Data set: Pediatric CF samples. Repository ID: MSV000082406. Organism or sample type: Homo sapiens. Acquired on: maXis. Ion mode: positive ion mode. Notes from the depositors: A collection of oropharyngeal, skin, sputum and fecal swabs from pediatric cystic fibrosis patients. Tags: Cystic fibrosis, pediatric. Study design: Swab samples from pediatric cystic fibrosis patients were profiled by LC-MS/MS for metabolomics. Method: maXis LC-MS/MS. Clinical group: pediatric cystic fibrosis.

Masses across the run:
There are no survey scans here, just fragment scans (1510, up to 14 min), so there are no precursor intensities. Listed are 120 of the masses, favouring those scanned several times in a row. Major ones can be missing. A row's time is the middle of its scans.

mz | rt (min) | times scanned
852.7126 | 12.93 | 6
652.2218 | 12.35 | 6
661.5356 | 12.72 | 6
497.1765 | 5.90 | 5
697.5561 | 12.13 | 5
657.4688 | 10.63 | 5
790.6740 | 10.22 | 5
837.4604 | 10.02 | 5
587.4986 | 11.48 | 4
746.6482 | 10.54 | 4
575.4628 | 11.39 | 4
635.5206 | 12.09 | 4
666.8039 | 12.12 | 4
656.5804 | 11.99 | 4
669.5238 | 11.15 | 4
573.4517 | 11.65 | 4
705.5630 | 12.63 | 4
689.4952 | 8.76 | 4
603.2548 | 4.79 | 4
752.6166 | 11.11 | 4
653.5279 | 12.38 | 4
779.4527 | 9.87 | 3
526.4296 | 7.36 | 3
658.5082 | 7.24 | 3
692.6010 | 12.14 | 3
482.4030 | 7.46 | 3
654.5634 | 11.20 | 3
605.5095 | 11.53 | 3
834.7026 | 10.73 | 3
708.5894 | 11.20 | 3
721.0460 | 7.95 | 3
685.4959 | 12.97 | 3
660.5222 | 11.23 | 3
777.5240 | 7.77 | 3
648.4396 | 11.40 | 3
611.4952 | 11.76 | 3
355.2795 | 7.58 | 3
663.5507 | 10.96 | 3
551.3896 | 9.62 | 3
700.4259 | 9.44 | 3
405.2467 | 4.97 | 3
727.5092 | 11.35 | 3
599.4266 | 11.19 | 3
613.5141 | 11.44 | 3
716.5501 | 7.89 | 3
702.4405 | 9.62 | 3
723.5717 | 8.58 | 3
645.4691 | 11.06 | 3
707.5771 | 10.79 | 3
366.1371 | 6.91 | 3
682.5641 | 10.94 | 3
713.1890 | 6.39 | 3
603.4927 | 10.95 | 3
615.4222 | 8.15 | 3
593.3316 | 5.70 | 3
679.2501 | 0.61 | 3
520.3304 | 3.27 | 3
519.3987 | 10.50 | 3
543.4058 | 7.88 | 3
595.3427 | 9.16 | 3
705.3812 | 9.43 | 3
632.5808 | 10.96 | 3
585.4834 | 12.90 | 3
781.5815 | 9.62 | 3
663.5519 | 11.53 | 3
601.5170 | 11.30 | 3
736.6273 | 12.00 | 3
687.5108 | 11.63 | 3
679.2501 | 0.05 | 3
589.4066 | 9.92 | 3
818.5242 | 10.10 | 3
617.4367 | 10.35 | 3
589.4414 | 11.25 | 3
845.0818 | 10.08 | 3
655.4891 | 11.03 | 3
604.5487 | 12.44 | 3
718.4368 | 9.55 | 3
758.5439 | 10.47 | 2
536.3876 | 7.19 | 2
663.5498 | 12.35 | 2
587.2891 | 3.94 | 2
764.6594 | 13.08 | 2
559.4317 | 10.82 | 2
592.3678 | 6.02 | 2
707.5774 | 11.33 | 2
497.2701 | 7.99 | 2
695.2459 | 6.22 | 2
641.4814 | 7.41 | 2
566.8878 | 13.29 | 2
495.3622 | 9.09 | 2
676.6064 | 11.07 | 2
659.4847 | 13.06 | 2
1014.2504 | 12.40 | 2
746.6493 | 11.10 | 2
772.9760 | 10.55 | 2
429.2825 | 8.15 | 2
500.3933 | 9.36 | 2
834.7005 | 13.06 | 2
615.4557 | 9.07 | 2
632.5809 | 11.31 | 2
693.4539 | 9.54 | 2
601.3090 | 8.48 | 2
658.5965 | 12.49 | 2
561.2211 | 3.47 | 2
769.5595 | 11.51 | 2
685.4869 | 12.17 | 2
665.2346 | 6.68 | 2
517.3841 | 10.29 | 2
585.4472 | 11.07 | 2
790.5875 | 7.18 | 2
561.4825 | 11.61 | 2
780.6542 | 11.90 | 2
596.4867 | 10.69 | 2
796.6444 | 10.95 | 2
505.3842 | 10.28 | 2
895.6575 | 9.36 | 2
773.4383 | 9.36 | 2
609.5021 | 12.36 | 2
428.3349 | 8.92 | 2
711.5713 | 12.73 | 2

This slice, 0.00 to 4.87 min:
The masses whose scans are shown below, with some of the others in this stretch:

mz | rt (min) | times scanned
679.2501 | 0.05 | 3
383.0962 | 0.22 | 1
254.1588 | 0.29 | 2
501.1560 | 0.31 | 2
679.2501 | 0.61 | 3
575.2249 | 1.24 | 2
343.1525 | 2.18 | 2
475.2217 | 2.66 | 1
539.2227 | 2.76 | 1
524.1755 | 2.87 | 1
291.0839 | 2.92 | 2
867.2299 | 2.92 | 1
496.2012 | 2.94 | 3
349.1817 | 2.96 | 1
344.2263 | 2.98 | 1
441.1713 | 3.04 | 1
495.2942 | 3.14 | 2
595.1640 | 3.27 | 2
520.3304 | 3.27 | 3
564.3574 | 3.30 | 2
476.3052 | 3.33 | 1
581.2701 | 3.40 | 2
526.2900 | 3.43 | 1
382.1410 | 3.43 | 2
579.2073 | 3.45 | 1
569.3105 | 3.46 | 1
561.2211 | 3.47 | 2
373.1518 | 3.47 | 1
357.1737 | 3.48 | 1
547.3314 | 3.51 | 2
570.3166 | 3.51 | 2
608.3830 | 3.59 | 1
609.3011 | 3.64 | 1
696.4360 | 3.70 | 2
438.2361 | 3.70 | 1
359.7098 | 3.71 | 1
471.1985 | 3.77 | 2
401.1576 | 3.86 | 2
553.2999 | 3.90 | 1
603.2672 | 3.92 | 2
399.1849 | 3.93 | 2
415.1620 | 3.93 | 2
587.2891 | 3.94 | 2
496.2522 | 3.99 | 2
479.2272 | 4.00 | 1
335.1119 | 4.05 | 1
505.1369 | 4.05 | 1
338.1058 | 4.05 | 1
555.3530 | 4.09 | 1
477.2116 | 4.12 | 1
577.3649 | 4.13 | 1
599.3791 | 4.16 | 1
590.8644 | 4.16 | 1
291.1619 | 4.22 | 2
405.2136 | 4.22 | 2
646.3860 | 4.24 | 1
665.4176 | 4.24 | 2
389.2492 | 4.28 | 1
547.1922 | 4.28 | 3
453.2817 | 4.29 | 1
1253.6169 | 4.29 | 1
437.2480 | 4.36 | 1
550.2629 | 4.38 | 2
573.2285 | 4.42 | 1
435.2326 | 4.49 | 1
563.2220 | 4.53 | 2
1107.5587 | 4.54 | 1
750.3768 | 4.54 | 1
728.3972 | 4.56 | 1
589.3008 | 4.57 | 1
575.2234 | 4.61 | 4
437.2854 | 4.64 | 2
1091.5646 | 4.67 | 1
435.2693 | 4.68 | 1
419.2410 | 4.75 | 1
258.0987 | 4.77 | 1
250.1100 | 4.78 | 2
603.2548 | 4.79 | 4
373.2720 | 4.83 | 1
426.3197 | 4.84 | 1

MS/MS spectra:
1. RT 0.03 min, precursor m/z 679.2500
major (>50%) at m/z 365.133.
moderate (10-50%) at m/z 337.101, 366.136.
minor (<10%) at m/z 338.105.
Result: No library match. Candidate ion formulas, none certain: C38H40NaO10+, score 0.10.

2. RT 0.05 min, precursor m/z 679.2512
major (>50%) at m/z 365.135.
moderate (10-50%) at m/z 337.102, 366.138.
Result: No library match. Candidate ion formulas, none certain: C26H44N2NaO17+, score 0.10.

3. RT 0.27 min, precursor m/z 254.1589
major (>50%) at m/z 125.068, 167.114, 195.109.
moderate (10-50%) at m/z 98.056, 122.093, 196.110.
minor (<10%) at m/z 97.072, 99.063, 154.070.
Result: Tentative composition C10H24NO6+. The call may need more than this one scan.

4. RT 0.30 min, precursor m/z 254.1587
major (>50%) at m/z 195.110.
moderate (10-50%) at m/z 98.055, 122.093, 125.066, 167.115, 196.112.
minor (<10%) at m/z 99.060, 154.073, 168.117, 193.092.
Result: Tentative composition C10H24NO6+. The call may need more than this one scan.

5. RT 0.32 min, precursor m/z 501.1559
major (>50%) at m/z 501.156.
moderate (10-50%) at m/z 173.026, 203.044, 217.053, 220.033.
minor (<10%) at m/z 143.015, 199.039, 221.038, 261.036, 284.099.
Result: Tentative composition C20H30NaO13+. This scan alone may not settle the call.

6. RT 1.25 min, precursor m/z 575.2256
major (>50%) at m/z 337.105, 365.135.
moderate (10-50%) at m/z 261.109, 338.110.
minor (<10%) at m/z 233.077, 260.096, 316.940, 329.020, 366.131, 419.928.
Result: C31H36NaO9+; most likely C31H36O9 as [M+Na]+. No structure assigned. Estimated probability 0.78.
Fragment ions:
233.077 C11H14NaO4+
261.109 C13H18NaO4+
365.135 C20H22NaO5+

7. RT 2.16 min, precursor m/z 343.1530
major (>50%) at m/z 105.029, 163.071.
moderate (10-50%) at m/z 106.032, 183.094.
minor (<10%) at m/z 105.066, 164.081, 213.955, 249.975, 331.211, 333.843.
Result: The ion is C20H23O5+. Some main peaks are unassigned, so the spectrum may be mixed.

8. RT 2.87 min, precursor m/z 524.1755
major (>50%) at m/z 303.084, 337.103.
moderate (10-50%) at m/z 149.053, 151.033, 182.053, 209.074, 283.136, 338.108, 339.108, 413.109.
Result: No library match. No formula scored well.

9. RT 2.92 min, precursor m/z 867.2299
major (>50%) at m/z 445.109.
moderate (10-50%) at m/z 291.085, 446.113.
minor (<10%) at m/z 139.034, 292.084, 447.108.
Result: The ion is C40H44NaO20+. Estimated probability 0.92.
Fragment ions:
291.085 C15H15O6+
445.109 C20H22NaO10+

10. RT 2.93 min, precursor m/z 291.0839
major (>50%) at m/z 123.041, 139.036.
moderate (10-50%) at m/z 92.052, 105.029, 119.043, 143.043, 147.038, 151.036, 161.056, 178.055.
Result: The ion is C15H15O6+. This scan alone may not settle the call. Some main peaks are unassigned, so the spectrum may be mixed.

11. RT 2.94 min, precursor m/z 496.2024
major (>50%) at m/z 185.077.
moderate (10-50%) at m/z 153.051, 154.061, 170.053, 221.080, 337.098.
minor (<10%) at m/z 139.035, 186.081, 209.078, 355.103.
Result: Tentative composition C20H34NO13+. Some main peaks are unassigned, so the spectrum may be mixed.

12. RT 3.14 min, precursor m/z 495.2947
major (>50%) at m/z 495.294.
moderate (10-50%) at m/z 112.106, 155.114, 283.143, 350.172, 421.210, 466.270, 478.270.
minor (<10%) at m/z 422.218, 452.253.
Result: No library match. No formula scored well. Losses from the precursor: NH3 to 478.270.

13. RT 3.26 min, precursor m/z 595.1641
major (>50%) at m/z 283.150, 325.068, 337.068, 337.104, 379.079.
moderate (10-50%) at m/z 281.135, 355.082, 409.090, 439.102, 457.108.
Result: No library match. No formula scored well.

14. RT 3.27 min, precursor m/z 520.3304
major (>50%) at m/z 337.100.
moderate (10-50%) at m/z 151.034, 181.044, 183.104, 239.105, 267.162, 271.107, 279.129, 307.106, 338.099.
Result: The ion is C22H50NO12+. This scan alone may not settle the call. Some main peaks are unassigned, so the spectrum may be mixed.

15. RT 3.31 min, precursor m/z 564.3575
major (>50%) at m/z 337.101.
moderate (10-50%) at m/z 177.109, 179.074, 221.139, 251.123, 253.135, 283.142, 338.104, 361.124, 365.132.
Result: The ion is C24H54NO13+. This scan alone may not settle the call.

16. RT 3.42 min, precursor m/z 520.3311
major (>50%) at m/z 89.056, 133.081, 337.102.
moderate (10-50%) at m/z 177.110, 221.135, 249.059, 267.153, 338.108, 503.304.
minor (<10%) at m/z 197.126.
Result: The ion is C22H50NO12+. This scan alone may not settle the call. Some main peaks are unassigned, so the spectrum may be mixed.

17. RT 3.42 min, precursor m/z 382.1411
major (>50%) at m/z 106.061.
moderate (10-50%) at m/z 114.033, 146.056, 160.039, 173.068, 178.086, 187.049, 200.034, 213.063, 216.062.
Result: Tentative composition C17H24N3O5S+. Estimated probability 0.58.
Fragment ions:
146.056 C4H8N3O3+
160.039 C9H6NO2+
178.086 C10H12NO2+
187.049 C10H7N2O2+
200.034 C11H6NO3+
213.063 C9H11NO5+•

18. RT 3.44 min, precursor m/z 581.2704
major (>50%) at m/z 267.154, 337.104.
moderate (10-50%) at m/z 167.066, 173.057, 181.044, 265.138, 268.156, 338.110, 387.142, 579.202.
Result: Tentative composition C31H42NaO9+. This scan alone may not settle the call. Some main peaks are unassigned, so the spectrum may be mixed.

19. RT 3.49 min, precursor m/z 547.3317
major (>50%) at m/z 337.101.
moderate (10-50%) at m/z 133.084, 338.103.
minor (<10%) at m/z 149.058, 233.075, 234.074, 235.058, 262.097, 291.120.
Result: Tentative composition C24H51O13+. This ion alone may not settle the call. Some main peaks are unassigned, so the spectrum may be mixed.

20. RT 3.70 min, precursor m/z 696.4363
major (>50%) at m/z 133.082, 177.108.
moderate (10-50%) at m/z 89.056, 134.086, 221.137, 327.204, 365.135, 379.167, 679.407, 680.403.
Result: Tentative composition C30H66NO16+. Some main peaks are unassigned, so the spectrum may be mixed.

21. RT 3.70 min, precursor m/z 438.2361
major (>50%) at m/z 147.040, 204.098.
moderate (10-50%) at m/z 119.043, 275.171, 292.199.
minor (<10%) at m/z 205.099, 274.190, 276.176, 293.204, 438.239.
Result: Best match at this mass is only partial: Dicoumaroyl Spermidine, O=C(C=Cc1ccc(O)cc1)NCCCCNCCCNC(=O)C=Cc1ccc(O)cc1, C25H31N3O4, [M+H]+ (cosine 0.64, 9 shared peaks). No formula scored well.

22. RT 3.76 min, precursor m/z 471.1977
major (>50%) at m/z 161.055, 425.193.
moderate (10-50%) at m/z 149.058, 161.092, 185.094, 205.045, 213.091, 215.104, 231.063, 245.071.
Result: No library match. No formula scored well. Losses from the precursor: CH2O2 to 425.193. Low-mass fragments fit 161.092 C6H13N2O3+.

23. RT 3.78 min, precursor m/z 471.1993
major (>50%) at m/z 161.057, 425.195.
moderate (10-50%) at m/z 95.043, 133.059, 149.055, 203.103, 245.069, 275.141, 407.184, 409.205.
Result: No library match. No formula scored well. Losses from the precursor: CH2O2 to 425.195, CH2O2 + H2O to 407.184.

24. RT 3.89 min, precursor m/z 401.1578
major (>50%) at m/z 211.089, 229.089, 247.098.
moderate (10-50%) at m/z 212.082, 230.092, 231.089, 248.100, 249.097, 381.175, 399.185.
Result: Tentative composition C22H25O7+. This ion alone may not settle the call. Some main peaks are unassigned, so the spectrum may be mixed.

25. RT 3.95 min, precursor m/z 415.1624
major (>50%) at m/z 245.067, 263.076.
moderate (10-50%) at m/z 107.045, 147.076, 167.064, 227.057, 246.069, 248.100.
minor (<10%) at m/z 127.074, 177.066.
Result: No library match. No formula scored well. Low-mass fragments fit 147.076 C5H11N2O3+.

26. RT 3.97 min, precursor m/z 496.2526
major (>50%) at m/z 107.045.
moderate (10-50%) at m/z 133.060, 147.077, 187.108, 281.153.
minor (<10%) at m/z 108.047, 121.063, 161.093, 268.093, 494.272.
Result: The ion is C25H38NO9+. This scan alone may not settle the call. Some main peaks are unassigned, so the spectrum may be mixed.

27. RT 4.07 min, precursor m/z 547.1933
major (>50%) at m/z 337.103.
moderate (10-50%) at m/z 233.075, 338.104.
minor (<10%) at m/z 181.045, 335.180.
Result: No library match. Candidate ion formulas, none certain: C23H35N2O11S+, score 0.26.

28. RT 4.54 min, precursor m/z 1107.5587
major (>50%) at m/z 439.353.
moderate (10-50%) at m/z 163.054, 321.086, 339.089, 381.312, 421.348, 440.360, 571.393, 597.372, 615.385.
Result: The ion is C53H87O24+.

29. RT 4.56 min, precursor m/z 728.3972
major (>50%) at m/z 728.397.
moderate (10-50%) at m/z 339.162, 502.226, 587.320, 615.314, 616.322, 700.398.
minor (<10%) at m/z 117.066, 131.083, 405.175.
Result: Tentative composition C36H54N7O9+. Estimated probability 0.59. Likely class: Carboxylic acids and derivatives.
Fragment ions:
117.066 C4H9N2O2+
405.175 C19H25N4O6+
700.398 C35H54N7O8+ loss of CO
728.397 C36H54N7O9+ (precursor)
Possible structures for C36H53N7O9 [M+H]+ (probability):
CC(C)CC1NC(=O)C(Cc2ccc(O)cc2)NC(=O)CNC(=O)C(CO)NC(=O)C2CCCN2C(=O)C2CCCN2C(=O)C(CC(C)C)NC1=O, p=0.14
Citrusin III, CC(C)CC1NC(=O)C2CCCN2C(=O)C(CO)NC(=O)CNC(=O)C(Cc2ccc(O)cc2)NC(=O)C2CCCN2C(=O)C(CC(C)C)NC1=O, p=0.06
not listed, p=0.80

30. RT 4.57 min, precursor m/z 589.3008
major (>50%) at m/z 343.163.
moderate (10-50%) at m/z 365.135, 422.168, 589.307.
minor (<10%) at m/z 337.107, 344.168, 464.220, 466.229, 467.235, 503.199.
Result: C33H41N4O6+; most likely C33H40N4O6 as [M+H]+. No structure assigned. Estimated probability 0.75. Likely class: Tetrapyrroles and derivatives.
Fragment ions:
337.107 C20H17O5+
343.163 C19H23N2O4+
365.135 C20H19N3O4+•
422.168 C23H24N3O5+
464.220 C31H30NO3+
589.307 C33H41N4O6+ (precursor)
Possible structures for C33H40N4O6 [M+H]+ (probability):
C=CC1=C(C)C(CC2=NC(=Cc3[nH]c(CC4NC(=O)C(C)=C4CC)c(C)c3CCC(=O)O)C(CCC(=O)O)=C2C)NC1=O, p=0.43
C=CC1=C(C)C(=O)NC1CC1=NC(=Cc2[nH]c(CC3NC(=O)C(CC)=C3C)c(C)c2CCC(=O)O)C(CCC(=O)O)=C1C, p=0.04
not listed, p=0.53

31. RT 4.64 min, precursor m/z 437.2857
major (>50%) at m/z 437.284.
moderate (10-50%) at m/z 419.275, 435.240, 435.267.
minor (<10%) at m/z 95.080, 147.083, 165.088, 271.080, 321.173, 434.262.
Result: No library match. No formula scored well. Losses from the precursor: H2O to 419.275.

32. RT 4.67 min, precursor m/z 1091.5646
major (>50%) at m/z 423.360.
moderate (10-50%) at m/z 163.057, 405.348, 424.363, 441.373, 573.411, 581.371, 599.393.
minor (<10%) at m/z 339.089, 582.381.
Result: [M+H]+ of C53H86O23; a weak lead is CC1(C)CC2C3=CCC4C5(C)CCC(OC6OC(C(=O)O)C(O)C(O)C6OC6OC(CO)C(O)C(O)C6OC6OC(CO)C(O)C(O)C6O)C(C)(CO)C5CCC4(C)C3(C)CCC2(C)CC1OC1OCC(O)C(O)C1O or something close to it. Estimated probability 0.58.
Fragment ions:
423.360 C30H47O+
441.373 C30H49O2+
Possible structures for C53H86O23 [M+H]+ (probability):
CC1(C)CC2C3=CCC4C5(C)CCC(OC6OC(C(=O)O)C(O)C(O)C6OC6OC(CO)C(O)C(O)C6OC6OC(CO)C(O)C(O)C6O)C(C)(CO)C5CCC4(C)C3(C)CCC2(C)CC1OC1OCC(O)C(O)C1O, p=0.19
CC1(C)CCC2(CO)C(O)CC3(C)C(=CCC4C5(C)CCC(OC6OC(C(=O)O)C(O)C(OC7OCC(O)C(O)C7OC7OC(CO)C(O)C(O)C7O)C6OC6OC(CO)C(O)C(O)C6O)C(C)(C)C5CCC43C)C2C1, p=0.04
not listed, p=0.77

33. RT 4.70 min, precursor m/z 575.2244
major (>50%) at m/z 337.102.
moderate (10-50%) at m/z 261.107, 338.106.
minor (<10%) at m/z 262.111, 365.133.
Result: Tentative composition C31H36NaO9+. Estimated probability 0.60.
Fragment ions:
337.102 C18H18NaO5+

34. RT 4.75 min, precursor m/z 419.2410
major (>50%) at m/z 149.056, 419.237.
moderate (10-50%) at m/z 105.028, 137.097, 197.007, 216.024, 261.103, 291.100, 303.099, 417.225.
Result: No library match. No formula scored well. Low-mass fragments fit 137.097 C9H13O+.

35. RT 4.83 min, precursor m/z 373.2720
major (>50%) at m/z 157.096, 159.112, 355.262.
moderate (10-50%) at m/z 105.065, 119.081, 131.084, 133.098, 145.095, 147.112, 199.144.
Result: The ion is C24H37O3+. Some main peaks are unassigned, so the spectrum may be mixed.

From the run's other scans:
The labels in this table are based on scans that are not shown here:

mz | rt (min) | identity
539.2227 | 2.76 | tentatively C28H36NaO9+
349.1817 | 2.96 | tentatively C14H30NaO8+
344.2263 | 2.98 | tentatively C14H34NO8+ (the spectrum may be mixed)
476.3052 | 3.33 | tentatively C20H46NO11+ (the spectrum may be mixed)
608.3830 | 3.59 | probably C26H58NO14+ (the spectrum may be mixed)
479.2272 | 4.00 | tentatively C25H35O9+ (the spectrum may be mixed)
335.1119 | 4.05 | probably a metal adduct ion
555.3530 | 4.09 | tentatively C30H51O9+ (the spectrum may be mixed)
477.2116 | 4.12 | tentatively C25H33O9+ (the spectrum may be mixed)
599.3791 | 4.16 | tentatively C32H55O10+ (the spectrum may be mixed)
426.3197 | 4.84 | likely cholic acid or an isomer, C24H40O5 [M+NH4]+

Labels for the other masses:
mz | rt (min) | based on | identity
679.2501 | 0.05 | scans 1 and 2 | not assigned
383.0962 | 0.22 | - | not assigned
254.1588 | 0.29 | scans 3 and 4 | tentatively C10H24NO6+
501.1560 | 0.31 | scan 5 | tentatively C20H30NaO13+
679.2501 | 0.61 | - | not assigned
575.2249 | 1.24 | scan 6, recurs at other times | probably C31H36O9 [M+Na]+ (perhaps background, or a peak's tail)
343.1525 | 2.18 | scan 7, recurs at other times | probably C20H23O5+ (the spectrum may be mixed) (perhaps background, or a peak's tail)
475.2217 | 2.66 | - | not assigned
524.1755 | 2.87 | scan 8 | not assigned
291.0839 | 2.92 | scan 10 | probably C15H15O6+ (the spectrum may be mixed)
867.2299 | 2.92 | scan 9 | C40H44NaO20+
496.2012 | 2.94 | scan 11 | tentatively C20H34NO13+ (the spectrum may be mixed)
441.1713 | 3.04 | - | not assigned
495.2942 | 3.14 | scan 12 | not assigned
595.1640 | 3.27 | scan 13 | not assigned
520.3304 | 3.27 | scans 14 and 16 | probably C22H50NO12+ (the spectrum may be mixed)
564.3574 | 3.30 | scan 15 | probably C24H54NO13+
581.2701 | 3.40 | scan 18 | tentatively C31H42NaO9+ (the spectrum may be mixed)
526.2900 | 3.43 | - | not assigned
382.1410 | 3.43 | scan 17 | tentatively C17H24N3O5S+
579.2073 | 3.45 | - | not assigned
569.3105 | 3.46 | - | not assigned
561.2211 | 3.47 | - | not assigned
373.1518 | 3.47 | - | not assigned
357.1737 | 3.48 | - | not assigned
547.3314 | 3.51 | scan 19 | tentatively C24H51O13+ (the spectrum may be mixed)
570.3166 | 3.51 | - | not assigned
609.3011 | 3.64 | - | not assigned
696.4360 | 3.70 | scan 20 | tentatively C30H66NO16+ (the spectrum may be mixed)
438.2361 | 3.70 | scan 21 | not assigned
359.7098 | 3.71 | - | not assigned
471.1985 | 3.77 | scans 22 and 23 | not assigned
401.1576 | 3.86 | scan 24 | tentatively C22H25O7+ (the spectrum may be mixed)
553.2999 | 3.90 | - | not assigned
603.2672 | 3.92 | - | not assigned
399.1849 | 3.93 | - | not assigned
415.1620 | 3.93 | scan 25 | not assigned
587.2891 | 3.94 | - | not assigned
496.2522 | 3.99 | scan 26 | probably C25H38NO9+ (the spectrum may be mixed)
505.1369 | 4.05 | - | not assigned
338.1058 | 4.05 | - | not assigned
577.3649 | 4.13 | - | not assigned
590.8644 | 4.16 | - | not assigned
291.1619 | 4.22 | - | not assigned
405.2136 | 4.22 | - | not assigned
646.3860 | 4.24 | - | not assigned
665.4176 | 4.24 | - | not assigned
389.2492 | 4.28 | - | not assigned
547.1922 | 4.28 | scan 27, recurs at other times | not assigned (perhaps background, or a peak's tail)
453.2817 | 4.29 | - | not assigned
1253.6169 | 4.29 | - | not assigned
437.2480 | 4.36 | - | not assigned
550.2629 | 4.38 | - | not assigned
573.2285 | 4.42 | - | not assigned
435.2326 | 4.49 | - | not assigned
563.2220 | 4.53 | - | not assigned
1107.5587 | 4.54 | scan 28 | probably C53H87O24+
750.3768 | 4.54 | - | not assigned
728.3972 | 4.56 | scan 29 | tentatively C36H54N7O9+
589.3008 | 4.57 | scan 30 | probably C33H40N4O6 [M+H]+
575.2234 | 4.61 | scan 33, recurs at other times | tentatively C31H36NaO9+ (perhaps background, or a peak's tail)
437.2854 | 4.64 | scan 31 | not assigned
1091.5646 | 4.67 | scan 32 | tentatively CC1(C)CC2C3=CCC4C5(C)CCC(OC6OC(C(=O)O)C(O)C(O)C6OC6OC(CO)C(O)C(O)C6OC6OC(CO)C(O)C(O)C6O)C(C)(CO)C5CCC4(C)C3(C)CCC2(C)CC1OC1OCC(O)C(O)C1O or an isomer, C53H86O23 [M+H]+
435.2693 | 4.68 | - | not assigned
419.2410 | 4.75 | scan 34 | not assigned
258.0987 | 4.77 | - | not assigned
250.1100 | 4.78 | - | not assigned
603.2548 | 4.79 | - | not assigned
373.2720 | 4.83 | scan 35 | probably C24H37O3+ (the spectrum may be mixed)